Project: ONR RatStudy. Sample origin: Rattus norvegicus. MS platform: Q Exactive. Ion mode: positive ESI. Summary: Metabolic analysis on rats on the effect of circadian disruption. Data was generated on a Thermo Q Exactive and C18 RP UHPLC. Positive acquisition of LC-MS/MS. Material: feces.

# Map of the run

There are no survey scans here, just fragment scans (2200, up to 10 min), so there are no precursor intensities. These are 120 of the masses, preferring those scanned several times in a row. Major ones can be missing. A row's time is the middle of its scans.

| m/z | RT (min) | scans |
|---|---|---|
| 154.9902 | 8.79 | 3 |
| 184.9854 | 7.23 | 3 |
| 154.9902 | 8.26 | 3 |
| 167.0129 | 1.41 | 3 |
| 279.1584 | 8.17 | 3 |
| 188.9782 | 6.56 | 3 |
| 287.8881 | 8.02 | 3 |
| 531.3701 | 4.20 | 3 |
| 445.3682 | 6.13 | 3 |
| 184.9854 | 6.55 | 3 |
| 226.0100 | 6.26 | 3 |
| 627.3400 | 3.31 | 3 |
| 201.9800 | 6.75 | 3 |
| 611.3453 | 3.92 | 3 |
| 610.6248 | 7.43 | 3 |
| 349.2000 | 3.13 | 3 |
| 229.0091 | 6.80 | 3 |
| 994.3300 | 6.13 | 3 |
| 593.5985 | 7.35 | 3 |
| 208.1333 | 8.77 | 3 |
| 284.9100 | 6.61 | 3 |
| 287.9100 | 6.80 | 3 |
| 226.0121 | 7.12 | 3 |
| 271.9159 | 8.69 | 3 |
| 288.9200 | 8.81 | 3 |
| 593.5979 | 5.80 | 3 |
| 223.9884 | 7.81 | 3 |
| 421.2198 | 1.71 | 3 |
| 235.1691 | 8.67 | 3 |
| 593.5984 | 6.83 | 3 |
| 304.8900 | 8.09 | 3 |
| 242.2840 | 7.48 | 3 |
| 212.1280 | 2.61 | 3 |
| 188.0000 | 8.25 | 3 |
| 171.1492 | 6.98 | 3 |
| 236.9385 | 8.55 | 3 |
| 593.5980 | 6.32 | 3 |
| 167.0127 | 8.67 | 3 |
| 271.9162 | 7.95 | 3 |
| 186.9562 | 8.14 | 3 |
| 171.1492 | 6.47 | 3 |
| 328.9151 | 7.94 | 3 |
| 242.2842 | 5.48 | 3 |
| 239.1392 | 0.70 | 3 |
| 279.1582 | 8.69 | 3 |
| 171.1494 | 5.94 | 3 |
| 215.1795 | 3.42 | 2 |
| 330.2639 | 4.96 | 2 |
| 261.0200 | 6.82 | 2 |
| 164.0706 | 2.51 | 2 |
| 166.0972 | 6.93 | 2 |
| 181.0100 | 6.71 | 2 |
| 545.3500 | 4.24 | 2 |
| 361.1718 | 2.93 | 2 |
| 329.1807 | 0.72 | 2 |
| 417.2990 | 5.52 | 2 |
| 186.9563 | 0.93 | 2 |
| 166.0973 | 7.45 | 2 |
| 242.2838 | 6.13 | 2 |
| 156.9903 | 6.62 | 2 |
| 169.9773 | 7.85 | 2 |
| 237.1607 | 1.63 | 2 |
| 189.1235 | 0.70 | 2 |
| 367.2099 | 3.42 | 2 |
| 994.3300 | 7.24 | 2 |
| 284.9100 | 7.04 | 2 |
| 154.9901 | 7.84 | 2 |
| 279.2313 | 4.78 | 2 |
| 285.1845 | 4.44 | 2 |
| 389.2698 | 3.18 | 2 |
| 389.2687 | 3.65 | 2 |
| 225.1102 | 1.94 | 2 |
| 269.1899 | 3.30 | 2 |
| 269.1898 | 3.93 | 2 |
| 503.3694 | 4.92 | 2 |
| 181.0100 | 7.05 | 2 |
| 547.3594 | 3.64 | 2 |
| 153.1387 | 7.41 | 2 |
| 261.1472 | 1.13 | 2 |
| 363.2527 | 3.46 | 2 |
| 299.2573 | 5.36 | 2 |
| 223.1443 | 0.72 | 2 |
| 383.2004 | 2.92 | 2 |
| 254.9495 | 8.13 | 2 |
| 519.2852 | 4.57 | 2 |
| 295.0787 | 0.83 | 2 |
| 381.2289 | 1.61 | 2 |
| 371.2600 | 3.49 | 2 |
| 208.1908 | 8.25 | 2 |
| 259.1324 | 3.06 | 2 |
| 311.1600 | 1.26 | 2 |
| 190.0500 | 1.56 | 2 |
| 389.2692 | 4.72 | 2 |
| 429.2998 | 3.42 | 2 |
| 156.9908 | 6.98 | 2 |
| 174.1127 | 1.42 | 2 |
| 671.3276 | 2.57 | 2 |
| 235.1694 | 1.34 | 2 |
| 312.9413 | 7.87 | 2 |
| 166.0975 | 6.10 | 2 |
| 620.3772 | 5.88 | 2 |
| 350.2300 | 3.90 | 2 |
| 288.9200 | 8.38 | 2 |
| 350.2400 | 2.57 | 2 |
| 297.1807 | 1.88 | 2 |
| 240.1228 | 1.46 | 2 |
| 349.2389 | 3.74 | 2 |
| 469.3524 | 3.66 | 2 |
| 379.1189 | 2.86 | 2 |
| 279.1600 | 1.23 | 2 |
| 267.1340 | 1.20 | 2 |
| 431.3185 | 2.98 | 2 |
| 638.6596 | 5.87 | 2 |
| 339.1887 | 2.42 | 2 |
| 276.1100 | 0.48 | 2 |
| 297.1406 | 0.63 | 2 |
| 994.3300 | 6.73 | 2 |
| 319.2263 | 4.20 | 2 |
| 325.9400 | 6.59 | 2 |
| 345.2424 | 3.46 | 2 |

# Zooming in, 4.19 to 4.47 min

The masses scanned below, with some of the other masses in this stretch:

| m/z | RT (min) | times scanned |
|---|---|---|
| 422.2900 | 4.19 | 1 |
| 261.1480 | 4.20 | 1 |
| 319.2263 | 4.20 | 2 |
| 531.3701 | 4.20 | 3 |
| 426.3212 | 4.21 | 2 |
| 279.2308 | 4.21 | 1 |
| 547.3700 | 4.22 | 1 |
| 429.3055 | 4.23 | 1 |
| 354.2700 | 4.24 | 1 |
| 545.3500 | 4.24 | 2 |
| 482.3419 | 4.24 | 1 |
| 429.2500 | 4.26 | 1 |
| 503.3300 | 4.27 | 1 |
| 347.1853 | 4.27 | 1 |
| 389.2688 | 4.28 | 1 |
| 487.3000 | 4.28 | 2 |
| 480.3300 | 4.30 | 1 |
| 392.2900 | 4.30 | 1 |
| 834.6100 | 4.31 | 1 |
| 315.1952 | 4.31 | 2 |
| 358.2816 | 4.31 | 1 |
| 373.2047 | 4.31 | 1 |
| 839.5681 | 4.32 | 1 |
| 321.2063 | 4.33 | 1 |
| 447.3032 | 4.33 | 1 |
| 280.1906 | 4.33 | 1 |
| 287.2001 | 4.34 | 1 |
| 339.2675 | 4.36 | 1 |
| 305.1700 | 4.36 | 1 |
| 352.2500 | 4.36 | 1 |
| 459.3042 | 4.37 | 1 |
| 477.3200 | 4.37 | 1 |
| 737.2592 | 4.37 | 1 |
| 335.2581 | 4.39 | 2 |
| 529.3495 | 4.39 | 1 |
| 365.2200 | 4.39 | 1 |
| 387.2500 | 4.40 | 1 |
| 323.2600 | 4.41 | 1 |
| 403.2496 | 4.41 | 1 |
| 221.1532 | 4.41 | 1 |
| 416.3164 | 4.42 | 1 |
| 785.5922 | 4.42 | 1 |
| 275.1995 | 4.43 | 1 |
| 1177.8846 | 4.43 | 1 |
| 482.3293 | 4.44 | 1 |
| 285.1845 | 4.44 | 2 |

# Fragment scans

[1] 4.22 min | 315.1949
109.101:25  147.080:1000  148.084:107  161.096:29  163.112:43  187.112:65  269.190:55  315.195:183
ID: C20H27O3+; most likely C20H26O3 as [M+H]+. No structure assigned.
Peak assignments:
  m/z 147.080 C10H11O+ loss of C10H16O2
  m/z 163.112 C11H15O+ loss of C9H12O2
  m/z 187.112 C13H15O+ loss of C7H12O2
  m/z 269.190 C19H25O+ loss of CH2O2
  m/z 315.195 precursor
Structure candidates for C20H26O3 [M+H]+, most likely first:
  CC(C)c1ccc2c(c1)C(=O)CC1C(C)(C(=O)O)CCCC21C (0.31)
  C=C(C)c1ccc2c(c1)CCC1C(C)(CCCC1(C)C(=O)O)O2 (0.04)
  12-Oxograndiflorenic acid, C=C1CC23CCC4C(C)(C(=O)O)CCCC4(C)C2=CC(=O)C1C3 (0.03)
  something else (0.62)

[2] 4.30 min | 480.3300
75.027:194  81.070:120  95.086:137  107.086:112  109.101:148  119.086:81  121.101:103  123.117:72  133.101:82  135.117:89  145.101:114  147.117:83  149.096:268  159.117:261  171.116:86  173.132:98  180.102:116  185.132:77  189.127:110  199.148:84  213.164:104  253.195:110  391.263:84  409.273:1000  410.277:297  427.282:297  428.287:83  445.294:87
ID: C27H46NO6+; most likely C27H42O6 as [M+NH4]+. No structure assigned. A better scan would help confirm this.
Peak assignments:
  m/z 81.070 C6H9+
  m/z 95.086 C7H11+
  m/z 107.086 C8H11+
  m/z 109.101 C8H13+
  m/z 119.086 C9H11+
  m/z 121.101 C9H13+
  m/z 123.117 C9H15+
  m/z 133.101 C10H13+
  m/z 135.117 C10H15+
  m/z 145.101 C11H13+
  m/z 147.117 C11H15+
  m/z 149.096 C10H13O+
  m/z 159.117 C12H15+
  m/z 171.116 C13H15+
  m/z 173.132 C13H17+
  m/z 180.102 C10H14NO2+
  m/z 185.132 C14H17+
  m/z 189.127 C13H17O+
  m/z 199.148 C15H19+
  m/z 213.164 C16H21+
  m/z 253.195 C19H25+
  m/z 391.263 C27H35O2+
  m/z 409.273 C27H37O3+
  m/z 427.282 C27H39O4+ loss of 2 H2O + NH3
  m/z 445.294 C27H41O5+ loss of H2O + NH3

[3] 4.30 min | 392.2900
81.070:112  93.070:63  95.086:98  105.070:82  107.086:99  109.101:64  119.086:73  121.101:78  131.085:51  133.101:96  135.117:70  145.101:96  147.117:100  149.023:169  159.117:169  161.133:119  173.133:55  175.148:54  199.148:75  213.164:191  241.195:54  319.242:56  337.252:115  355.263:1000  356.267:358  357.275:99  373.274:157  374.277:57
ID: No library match. Tentative formulas, best first: C22H38N3O3+, score 0.84. The first would be C22H37N3O3 as [M+H]+. If C22H38N3O3+: fragments: 241.195 C18H25+, 213.164 C16H21+, 199.148 C15H19+, 175.148 C13H19+, 173.133 C13H17+, 161.133 C12H17+, 159.117 C12H15+, 149.023 C8H5O3+, 147.117 C11H15+, 145.101 C11H13+, 135.117 C10H15+, 133.101 C10H13+, 131.085 C10H11+, 121.101 C9H13+, 119.086 C9H11+, 109.101 C8H13+, 107.086 C8H11+, 105.070 C8H9+, 95.086 C7H11+, 93.070 C7H9+, 81.070 C6H9+.

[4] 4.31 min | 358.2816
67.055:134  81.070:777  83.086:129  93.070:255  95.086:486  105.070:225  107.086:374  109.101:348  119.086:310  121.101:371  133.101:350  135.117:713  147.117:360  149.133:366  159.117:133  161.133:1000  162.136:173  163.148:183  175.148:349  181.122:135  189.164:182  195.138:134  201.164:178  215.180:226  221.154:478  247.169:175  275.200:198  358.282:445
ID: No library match. No formula scored well. Low-mass fragments fit 163.148 C12H19+, 161.133 C12H17+, 149.133 C11H17+, 147.117 C11H15+, 135.117 C10H15+, 133.101 C10H13+, 121.101 C9H13+, 119.086 C9H11+, 109.101 C8H13+, 107.086 C8H11+, 105.070 C8H9+, 95.086 C7H11+, 93.070 C7H9+, 83.086 C6H11+, 81.070 C6H9+, 67.055 C5H7+.

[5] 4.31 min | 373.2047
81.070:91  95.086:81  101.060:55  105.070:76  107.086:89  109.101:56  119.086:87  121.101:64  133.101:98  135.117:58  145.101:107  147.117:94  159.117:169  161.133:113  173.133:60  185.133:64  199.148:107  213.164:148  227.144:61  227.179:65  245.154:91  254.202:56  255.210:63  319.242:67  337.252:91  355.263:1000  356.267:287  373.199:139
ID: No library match. No formula scored well. Low-mass fragments fit 173.133 C13H17+, 161.133 C12H17+, 159.117 C12H15+, 147.117 C11H15+, 145.101 C11H13+, 135.117 C10H15+, 133.101 C10H13+, 121.101 C9H13+, 119.086 C9H11+, 109.101 C8H13+, 107.086 C8H11+, 105.070 C8H9+, 95.086 C7H11+, 81.070 C6H9+.

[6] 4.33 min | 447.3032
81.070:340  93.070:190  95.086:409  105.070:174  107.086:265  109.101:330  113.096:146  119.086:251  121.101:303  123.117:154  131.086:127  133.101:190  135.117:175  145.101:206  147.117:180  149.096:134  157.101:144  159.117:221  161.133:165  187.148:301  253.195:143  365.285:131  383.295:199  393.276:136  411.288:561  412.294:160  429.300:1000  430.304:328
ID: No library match. No formula scored well. Low-mass fragments fit 161.133 C12H17+, 159.117 C12H15+, 157.101 C12H13+, 147.117 C11H15+, 145.101 C11H13+, 135.117 C10H15+, 133.101 C10H13+, 131.086 C10H11+, 123.117 C9H15+, 121.101 C9H13+, 119.086 C9H11+, 109.101 C8H13+, 107.086 C8H11+, 105.070 C8H9+, 95.086 C7H11+, 93.070 C7H9+, 81.070 C6H9+.

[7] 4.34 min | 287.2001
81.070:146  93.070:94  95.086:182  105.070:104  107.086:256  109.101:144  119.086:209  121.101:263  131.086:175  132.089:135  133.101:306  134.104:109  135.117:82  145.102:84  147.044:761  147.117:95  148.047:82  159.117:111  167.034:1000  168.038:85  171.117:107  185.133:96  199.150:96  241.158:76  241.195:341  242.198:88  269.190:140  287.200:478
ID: Composition C19H27O2+; not identified further.
Peak assignments:
  m/z 81.070 C6H9+
  m/z 93.070 C7H9+ loss of C12H18O2
  m/z 95.086 C7H11+ loss of C12H16O2
  m/z 105.070 C8H9+ loss of C11H18O2
  m/z 107.086 C8H11+ loss of C11H16O2
  m/z 109.101 C8H13+ loss of C11H14O2
  m/z 119.086 C9H11+ loss of C10H16O2
  m/z 121.101 C9H13+ loss of C10H14O2
  m/z 131.086 C10H11+ loss of C9H16O2
  m/z 133.101 C10H13+ loss of C9H14O2
  m/z 135.117 C10H15+ loss of C9H12O2
  m/z 145.102 C11H13+ loss of C8H14O2
  m/z 147.044 C9H7O2+ loss of C10H20
  m/z 147.117 C11H15+ loss of C8H12O2
  m/z 159.117 C12H15+ loss of C7H12O2
  m/z 171.117 C13H15+ loss of C6H12O2
  m/z 185.133 C14H17+ loss of C5H10O2
  m/z 199.150 C15H19+ loss of C4H8O2
  m/z 241.158 C17H21O+ loss of C2H6O
  m/z 241.195 C18H25+ loss of CH2O2
  m/z 269.190 C19H25O+ loss of H2O
  m/z 287.200 precursor

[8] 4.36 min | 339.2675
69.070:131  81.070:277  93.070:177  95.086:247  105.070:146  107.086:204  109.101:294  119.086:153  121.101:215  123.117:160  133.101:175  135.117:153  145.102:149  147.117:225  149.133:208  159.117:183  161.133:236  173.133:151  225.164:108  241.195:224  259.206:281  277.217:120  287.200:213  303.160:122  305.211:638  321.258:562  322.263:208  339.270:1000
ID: Best ion formula, uncertain: C24H35O+.
Peak assignments:
  m/z 69.070 C5H9+
  m/z 81.070 C6H9+
  m/z 93.070 C7H9+
  m/z 95.086 C7H11+
  m/z 105.070 C8H9+
  m/z 107.086 C8H11+
  m/z 109.101 C8H13+
  m/z 119.086 C9H11+
  m/z 121.101 C9H13+
  m/z 123.117 C9H15+
  m/z 133.101 C10H13+
  m/z 135.117 C10H15+
  m/z 145.102 C11H13+ loss of C13H22O
  m/z 147.117 C11H15+ loss of C13H20O
  m/z 149.133 C11H17+ loss of C13H18O
  m/z 159.117 C12H15+ loss of C12H20O
  m/z 161.133 C12H17+ loss of C12H18O
  m/z 173.133 C13H17+ loss of C11H18O
  m/z 225.164 C17H21+ loss of C7H14O
  m/z 241.195 C18H25+ loss of C6H10O
  m/z 259.206 C18H27O+ loss of C6H8
  m/z 321.258 C24H33+ loss of H2O
  m/z 339.270 precursor

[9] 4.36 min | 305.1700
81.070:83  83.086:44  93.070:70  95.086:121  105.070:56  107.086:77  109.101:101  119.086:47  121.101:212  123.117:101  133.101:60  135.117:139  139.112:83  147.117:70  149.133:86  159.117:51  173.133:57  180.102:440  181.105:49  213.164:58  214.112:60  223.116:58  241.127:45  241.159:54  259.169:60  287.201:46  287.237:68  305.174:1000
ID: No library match. Tentative formulas, best first: C13H25N2O6+, score 0.17. Low-mass fragments fit 173.133 C13H17+, 159.117 C12H15+, 149.133 C11H17+, 147.117 C11H15+, 135.117 C10H15+, 133.101 C10H13+, 123.117 C9H15+, 121.101 C9H13+, 119.086 C9H11+, 109.101 C8H13+, 107.086 C8H11+, 105.070 C8H9+, 95.086 C7H11+, 93.070 C7H9+, 83.086 C6H11+, 81.070 C6H9+.

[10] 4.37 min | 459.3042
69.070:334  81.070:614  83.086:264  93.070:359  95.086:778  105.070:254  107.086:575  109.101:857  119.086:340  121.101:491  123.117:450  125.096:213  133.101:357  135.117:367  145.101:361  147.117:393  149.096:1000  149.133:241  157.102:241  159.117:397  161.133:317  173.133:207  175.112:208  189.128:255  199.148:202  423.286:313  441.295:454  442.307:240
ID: Best ion formula, uncertain: C26H44NaO5+. Another ion of the same compound would help confirm this.
Peak assignments:
  m/z 69.070 C5H9+
  m/z 81.070 C6H9+
  m/z 83.086 C6H11+
  m/z 93.070 C7H9+
  m/z 95.086 C7H11+
  m/z 105.070 C8H9+
  m/z 107.086 C8H11+
  m/z 109.101 C8H13+
  m/z 119.086 C9H11+
  m/z 121.101 C9H13+
  m/z 123.117 C9H15+
  m/z 125.096 C8H13O+
  m/z 133.101 C10H13+
  m/z 135.117 C10H15+
  m/z 145.101 C11H13+
  m/z 147.117 C11H15+
  m/z 149.096 C10H13O+
  m/z 149.133 C11H17+
  m/z 157.102 C12H13+
  m/z 159.117 C12H15+
  m/z 161.133 C12H17+
  m/z 173.133 C13H17+
  m/z 175.112 C12H15O+
  m/z 189.128 C13H17O+
  m/z 199.148 C15H19+
  m/z 441.295 C26H42NaO4+ loss of H2O

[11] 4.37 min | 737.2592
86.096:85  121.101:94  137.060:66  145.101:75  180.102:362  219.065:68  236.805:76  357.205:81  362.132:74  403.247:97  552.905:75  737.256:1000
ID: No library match. No formula scored well. Low-mass fragments fit 145.101 C11H13+, 121.101 C9H13+, 86.096 C5H12N+.

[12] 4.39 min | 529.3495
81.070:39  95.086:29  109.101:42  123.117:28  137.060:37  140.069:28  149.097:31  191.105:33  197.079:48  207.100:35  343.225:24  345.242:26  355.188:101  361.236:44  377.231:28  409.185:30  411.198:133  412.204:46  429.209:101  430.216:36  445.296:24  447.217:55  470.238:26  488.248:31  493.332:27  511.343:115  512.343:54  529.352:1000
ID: C30H50NaO6+; most likely C30H50O6 as [M+Na]+. No structure assigned.
Peak assignments:
  m/z 81.070 C6H9+
  m/z 95.086 C7H11+
  m/z 109.101 C8H13+
  m/z 123.117 C9H15+
  m/z 137.060 C8H9O2+
  m/z 149.097 C10H13O+
  m/z 197.079 C8H14NaO4+
  m/z 355.188 C20H28NaO4+ loss of C10H22O2
  m/z 511.343 C30H48NaO5+ loss of H2O
  m/z 529.352 precursor

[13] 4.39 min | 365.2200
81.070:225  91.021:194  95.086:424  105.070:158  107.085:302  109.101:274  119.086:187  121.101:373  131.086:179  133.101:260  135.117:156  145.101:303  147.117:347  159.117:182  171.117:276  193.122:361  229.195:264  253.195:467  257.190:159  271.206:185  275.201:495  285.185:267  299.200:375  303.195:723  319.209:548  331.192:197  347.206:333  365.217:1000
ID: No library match. No formula scored well. Low-mass fragments fit 159.117 C12H15+, 147.117 C11H15+, 145.101 C11H13+, 135.117 C10H15+, 133.101 C10H13+, 131.086 C10H11+, 121.101 C9H13+, 119.086 C9H11+, 109.101 C8H13+, 107.085 C8H11+, 105.070 C8H9+, 95.086 C7H11+, 81.070 C6H9+.

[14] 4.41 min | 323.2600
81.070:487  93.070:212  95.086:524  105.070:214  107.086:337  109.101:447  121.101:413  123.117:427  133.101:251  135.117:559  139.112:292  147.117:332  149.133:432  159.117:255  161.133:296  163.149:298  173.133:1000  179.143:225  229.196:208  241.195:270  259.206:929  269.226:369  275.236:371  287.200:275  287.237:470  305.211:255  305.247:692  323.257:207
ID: C20H35O3+; most likely C20H34O3 as [M+H]+. No structure assigned.
Peak assignments:
  m/z 81.070 C6H9+
  m/z 93.070 C7H9+
  m/z 95.086 C7H11+
  m/z 105.070 C8H9+
  m/z 107.086 C8H11+
  m/z 109.101 C8H13+
  m/z 121.101 C9H13+
  m/z 123.117 C9H15+
  m/z 133.101 C10H13+ loss of C10H22O3
  m/z 135.117 C10H15+ loss of C10H20O3
  m/z 139.112 C9H15O+ loss of C11H20O2
  m/z 147.117 C11H15+ loss of C9H20O3
  m/z 149.133 C11H17+ loss of C9H18O3
  m/z 159.117 C12H15+
  m/z 161.133 C12H17+ loss of C8H18O3
  m/z 163.149 C12H19+ loss of C8H16O3
  m/z 173.133 C13H17+
  m/z 179.143 C12H19O+ loss of C8H16O2
  m/z 229.196 C17H25+
  m/z 241.195 C18H25+
  m/z 259.206 C18H27O+
  m/z 269.226 C20H29+ loss of 3 H2O
  m/z 275.236 C19H31O+ loss of CH4O2
  m/z 287.237 C20H31O+ loss of 2 H2O
  m/z 305.247 C20H33O2+ loss of H2O
  m/z 323.257 precursor

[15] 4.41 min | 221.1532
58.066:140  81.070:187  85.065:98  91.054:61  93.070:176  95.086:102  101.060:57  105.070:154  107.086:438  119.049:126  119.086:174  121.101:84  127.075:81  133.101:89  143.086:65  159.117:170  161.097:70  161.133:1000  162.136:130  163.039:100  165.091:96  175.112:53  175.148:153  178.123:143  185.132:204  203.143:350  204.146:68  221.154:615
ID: C14H21O2+; most likely C14H20O2 as [M+H]+. No structure assigned.
Peak assignments:
  m/z 81.070 C6H9+ loss of C8H12O2
  m/z 85.065 C5H9O+ loss of C9H12O
  m/z 91.054 C7H7+ loss of C7H14O2
  m/z 93.070 C7H9+ loss of C7H12O2
  m/z 95.086 C7H11+ loss of C7H10O2
  m/z 101.060 C5H9O2+ loss of C9H12
  m/z 105.070 C8H9+ loss of C6H12O2
  m/z 107.086 C8H11+ loss of C6H10O2
  m/z 119.049 C8H7O+ loss of C6H14O
  m/z 119.086 C9H11+ loss of C5H10O2
  m/z 121.101 C9H13+ loss of C5H8O2
  m/z 127.075 C7H11O2+ loss of C7H10
  m/z 133.101 C10H13+ loss of C4H8O2
  m/z 143.086 C11H11+
  m/z 159.117 C12H15+ loss of C2H6O2
  m/z 161.097 C11H13O+ loss of C3H8O
  m/z 161.133 C12H17+ loss of C2H4O2
  m/z 165.091 C10H13O2+ loss of C4H8
  m/z 175.112 C12H15O+ loss of C2H6O
  m/z 175.148 C13H19+ loss of CH2O2
  m/z 185.132 C14H17+ loss of 2 H2O
  m/z 203.143 C14H19O+ loss of H2O
  m/z 221.154 precursor

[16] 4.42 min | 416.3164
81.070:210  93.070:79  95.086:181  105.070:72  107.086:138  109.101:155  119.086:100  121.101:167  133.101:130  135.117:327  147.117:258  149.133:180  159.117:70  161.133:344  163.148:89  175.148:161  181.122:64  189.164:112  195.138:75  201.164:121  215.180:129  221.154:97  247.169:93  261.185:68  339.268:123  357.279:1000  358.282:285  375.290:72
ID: Best ion formula, uncertain: C26H42NO3+. Likely class: Steroids and steroid derivatives. A better scan would help confirm this.
Peak assignments:
  m/z 81.070 C6H9+
  m/z 93.070 C7H9+
  m/z 95.086 C7H11+
  m/z 105.070 C8H9+
  m/z 107.086 C8H11+
  m/z 109.101 C8H13+
  m/z 119.086 C9H11+
  m/z 121.101 C9H13+
  m/z 133.101 C10H13+
  m/z 135.117 C10H15+
  m/z 147.117 C11H15+
  m/z 149.133 C11H17+
  m/z 159.117 C12H15+
  m/z 161.133 C12H17+
  m/z 163.148 C12H19+
  m/z 175.148 C13H19+
  m/z 181.122 C11H17O2+
  m/z 189.164 C14H21+
  m/z 195.138 C12H19O2+
  m/z 201.164 C15H21+
  m/z 215.180 C16H23+
  m/z 221.154 C14H21O2+ loss of C12H21NO
  m/z 247.169 C16H23O2+ loss of C10H19NO
  m/z 261.185 C17H25O2+ loss of C9H17NO
  m/z 339.268 C24H35O+ loss of C2H7NO2
  m/z 357.279 C24H37O2+ loss of C2H5NO
  m/z 375.290 C24H39O3+ loss of C2H3N

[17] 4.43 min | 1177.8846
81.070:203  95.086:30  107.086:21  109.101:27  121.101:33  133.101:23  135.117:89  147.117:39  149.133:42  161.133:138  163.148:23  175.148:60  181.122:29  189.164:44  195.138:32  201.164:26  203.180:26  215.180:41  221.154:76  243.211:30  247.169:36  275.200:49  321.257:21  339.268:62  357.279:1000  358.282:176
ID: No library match. No formula scored well. Low-mass fragments fit 161.133 C12H17+, 135.117 C10H15+, 81.070 C6H9+.

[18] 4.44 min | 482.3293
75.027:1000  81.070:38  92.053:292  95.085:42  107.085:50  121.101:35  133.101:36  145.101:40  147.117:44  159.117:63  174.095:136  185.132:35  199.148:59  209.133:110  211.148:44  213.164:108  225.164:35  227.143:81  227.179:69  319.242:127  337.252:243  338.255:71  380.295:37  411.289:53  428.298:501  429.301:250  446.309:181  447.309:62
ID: [M+H]+ of C27H47NO4S, probably CSCCNC(=O)CCC(C)C1CCC2C3C(O)CC4CC(O)CCC4(C)C3CC(O)C12C. Likely class: Steroids and steroid derivatives.
Peak assignments:
  m/z 75.027 C3H7S+
  m/z 92.053 C3H10NS+
  m/z 95.085 C7H11+
  m/z 107.085 C8H11+
  m/z 145.101 C11H13+
  m/z 147.117 C11H15+
  m/z 159.117 C12H15+
  m/z 174.095 C8H16NOS+
  m/z 199.148 C15H19+
  m/z 209.133 C16H17+
  m/z 211.148 C16H19+
  m/z 213.164 C16H21+
  m/z 227.143 C16H19O+
  m/z 227.179 C17H23+
  m/z 319.242 C24H31+
  m/z 337.252 C24H33O+
  m/z 428.298 C27H42NOS+ loss of 3 H2O
  m/z 446.309 C27H44NO2S+ loss of 2 H2O
Structure candidates for C27H47NO4S [M+H]+, most likely first:
  CSCCNC(=O)CCC(C)C1CCC2C3C(O)CC4CC(O)CCC4(C)C3CC(O)C12C (0.71)
  CSCCNC(=O)CCC(C)C1CCC2C3C(O)C(O)C4CC(O)CCC4(C)C3CCC12C (0.08)
  CSCCNC1CCC2(C)C(C1)CC(O)C1C2CC(O)C2(C)C(C(C)CCC(=O)O)CCC12 (0.03)
  something else (0.18)

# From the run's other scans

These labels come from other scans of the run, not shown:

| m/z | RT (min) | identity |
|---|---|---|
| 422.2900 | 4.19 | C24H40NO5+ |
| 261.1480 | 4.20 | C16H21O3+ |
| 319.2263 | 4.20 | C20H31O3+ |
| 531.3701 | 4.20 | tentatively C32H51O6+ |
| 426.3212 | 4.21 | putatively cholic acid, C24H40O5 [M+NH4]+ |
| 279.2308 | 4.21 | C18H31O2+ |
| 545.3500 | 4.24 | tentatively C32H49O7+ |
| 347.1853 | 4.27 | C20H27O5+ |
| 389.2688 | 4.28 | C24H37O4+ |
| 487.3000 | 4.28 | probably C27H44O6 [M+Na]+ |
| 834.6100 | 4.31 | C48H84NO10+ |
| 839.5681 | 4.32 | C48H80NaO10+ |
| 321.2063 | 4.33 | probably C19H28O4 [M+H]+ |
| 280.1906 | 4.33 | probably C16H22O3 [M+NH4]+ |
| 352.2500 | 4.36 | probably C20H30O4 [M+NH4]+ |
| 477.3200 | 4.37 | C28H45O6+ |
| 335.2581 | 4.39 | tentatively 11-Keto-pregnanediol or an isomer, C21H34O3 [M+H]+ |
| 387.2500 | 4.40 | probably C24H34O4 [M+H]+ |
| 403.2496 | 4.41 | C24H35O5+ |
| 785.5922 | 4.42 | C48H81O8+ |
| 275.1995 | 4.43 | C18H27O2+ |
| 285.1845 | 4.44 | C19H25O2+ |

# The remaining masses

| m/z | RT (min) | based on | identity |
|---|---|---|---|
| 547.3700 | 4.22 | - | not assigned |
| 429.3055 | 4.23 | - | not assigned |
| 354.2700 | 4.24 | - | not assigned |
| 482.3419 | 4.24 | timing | probably [M+NH4]+ of the molecule that gives 487.3000 (C27H44O6) |
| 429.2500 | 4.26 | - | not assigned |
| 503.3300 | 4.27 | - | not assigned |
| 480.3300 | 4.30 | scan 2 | probably C27H42O6 [M+NH4]+ |
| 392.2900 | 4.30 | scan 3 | not assigned |
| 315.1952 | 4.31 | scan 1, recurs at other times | probably C20H26O3 [M+H]+ (perhaps background, or a peak's tail) |
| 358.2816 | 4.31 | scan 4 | not assigned |
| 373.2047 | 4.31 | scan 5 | not assigned |
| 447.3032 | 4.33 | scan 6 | not assigned |
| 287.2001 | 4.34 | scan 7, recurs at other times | C19H27O2+ (perhaps background, or a peak's tail) |
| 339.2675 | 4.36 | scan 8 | tentatively C24H35O+ |
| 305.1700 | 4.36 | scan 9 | not assigned |
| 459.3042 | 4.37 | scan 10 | tentatively C26H44NaO5+ |
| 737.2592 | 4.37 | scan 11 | not assigned |
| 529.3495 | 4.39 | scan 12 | probably C30H50O6 [M+Na]+ |
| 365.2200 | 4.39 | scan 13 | not assigned |
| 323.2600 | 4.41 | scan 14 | probably C20H34O3 [M+H]+ |
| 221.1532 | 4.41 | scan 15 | probably C14H20O2 [M+H]+ |
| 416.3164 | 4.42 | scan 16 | tentatively C26H42NO3+ |
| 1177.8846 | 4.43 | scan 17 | not assigned |
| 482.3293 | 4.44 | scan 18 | likely CSCCNC(=O)CCC(C)C1CCC2C3C(O)CC4CC(O)CCC4(C)C3CC(O)C12C, C27H47NO4S [M+H]+ |

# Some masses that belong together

- At 4.28 min, 2 masses probably come from one molecule, C27H44O6: 487.3000 [M+Na]+ and 482.3419 [M+NH4]+.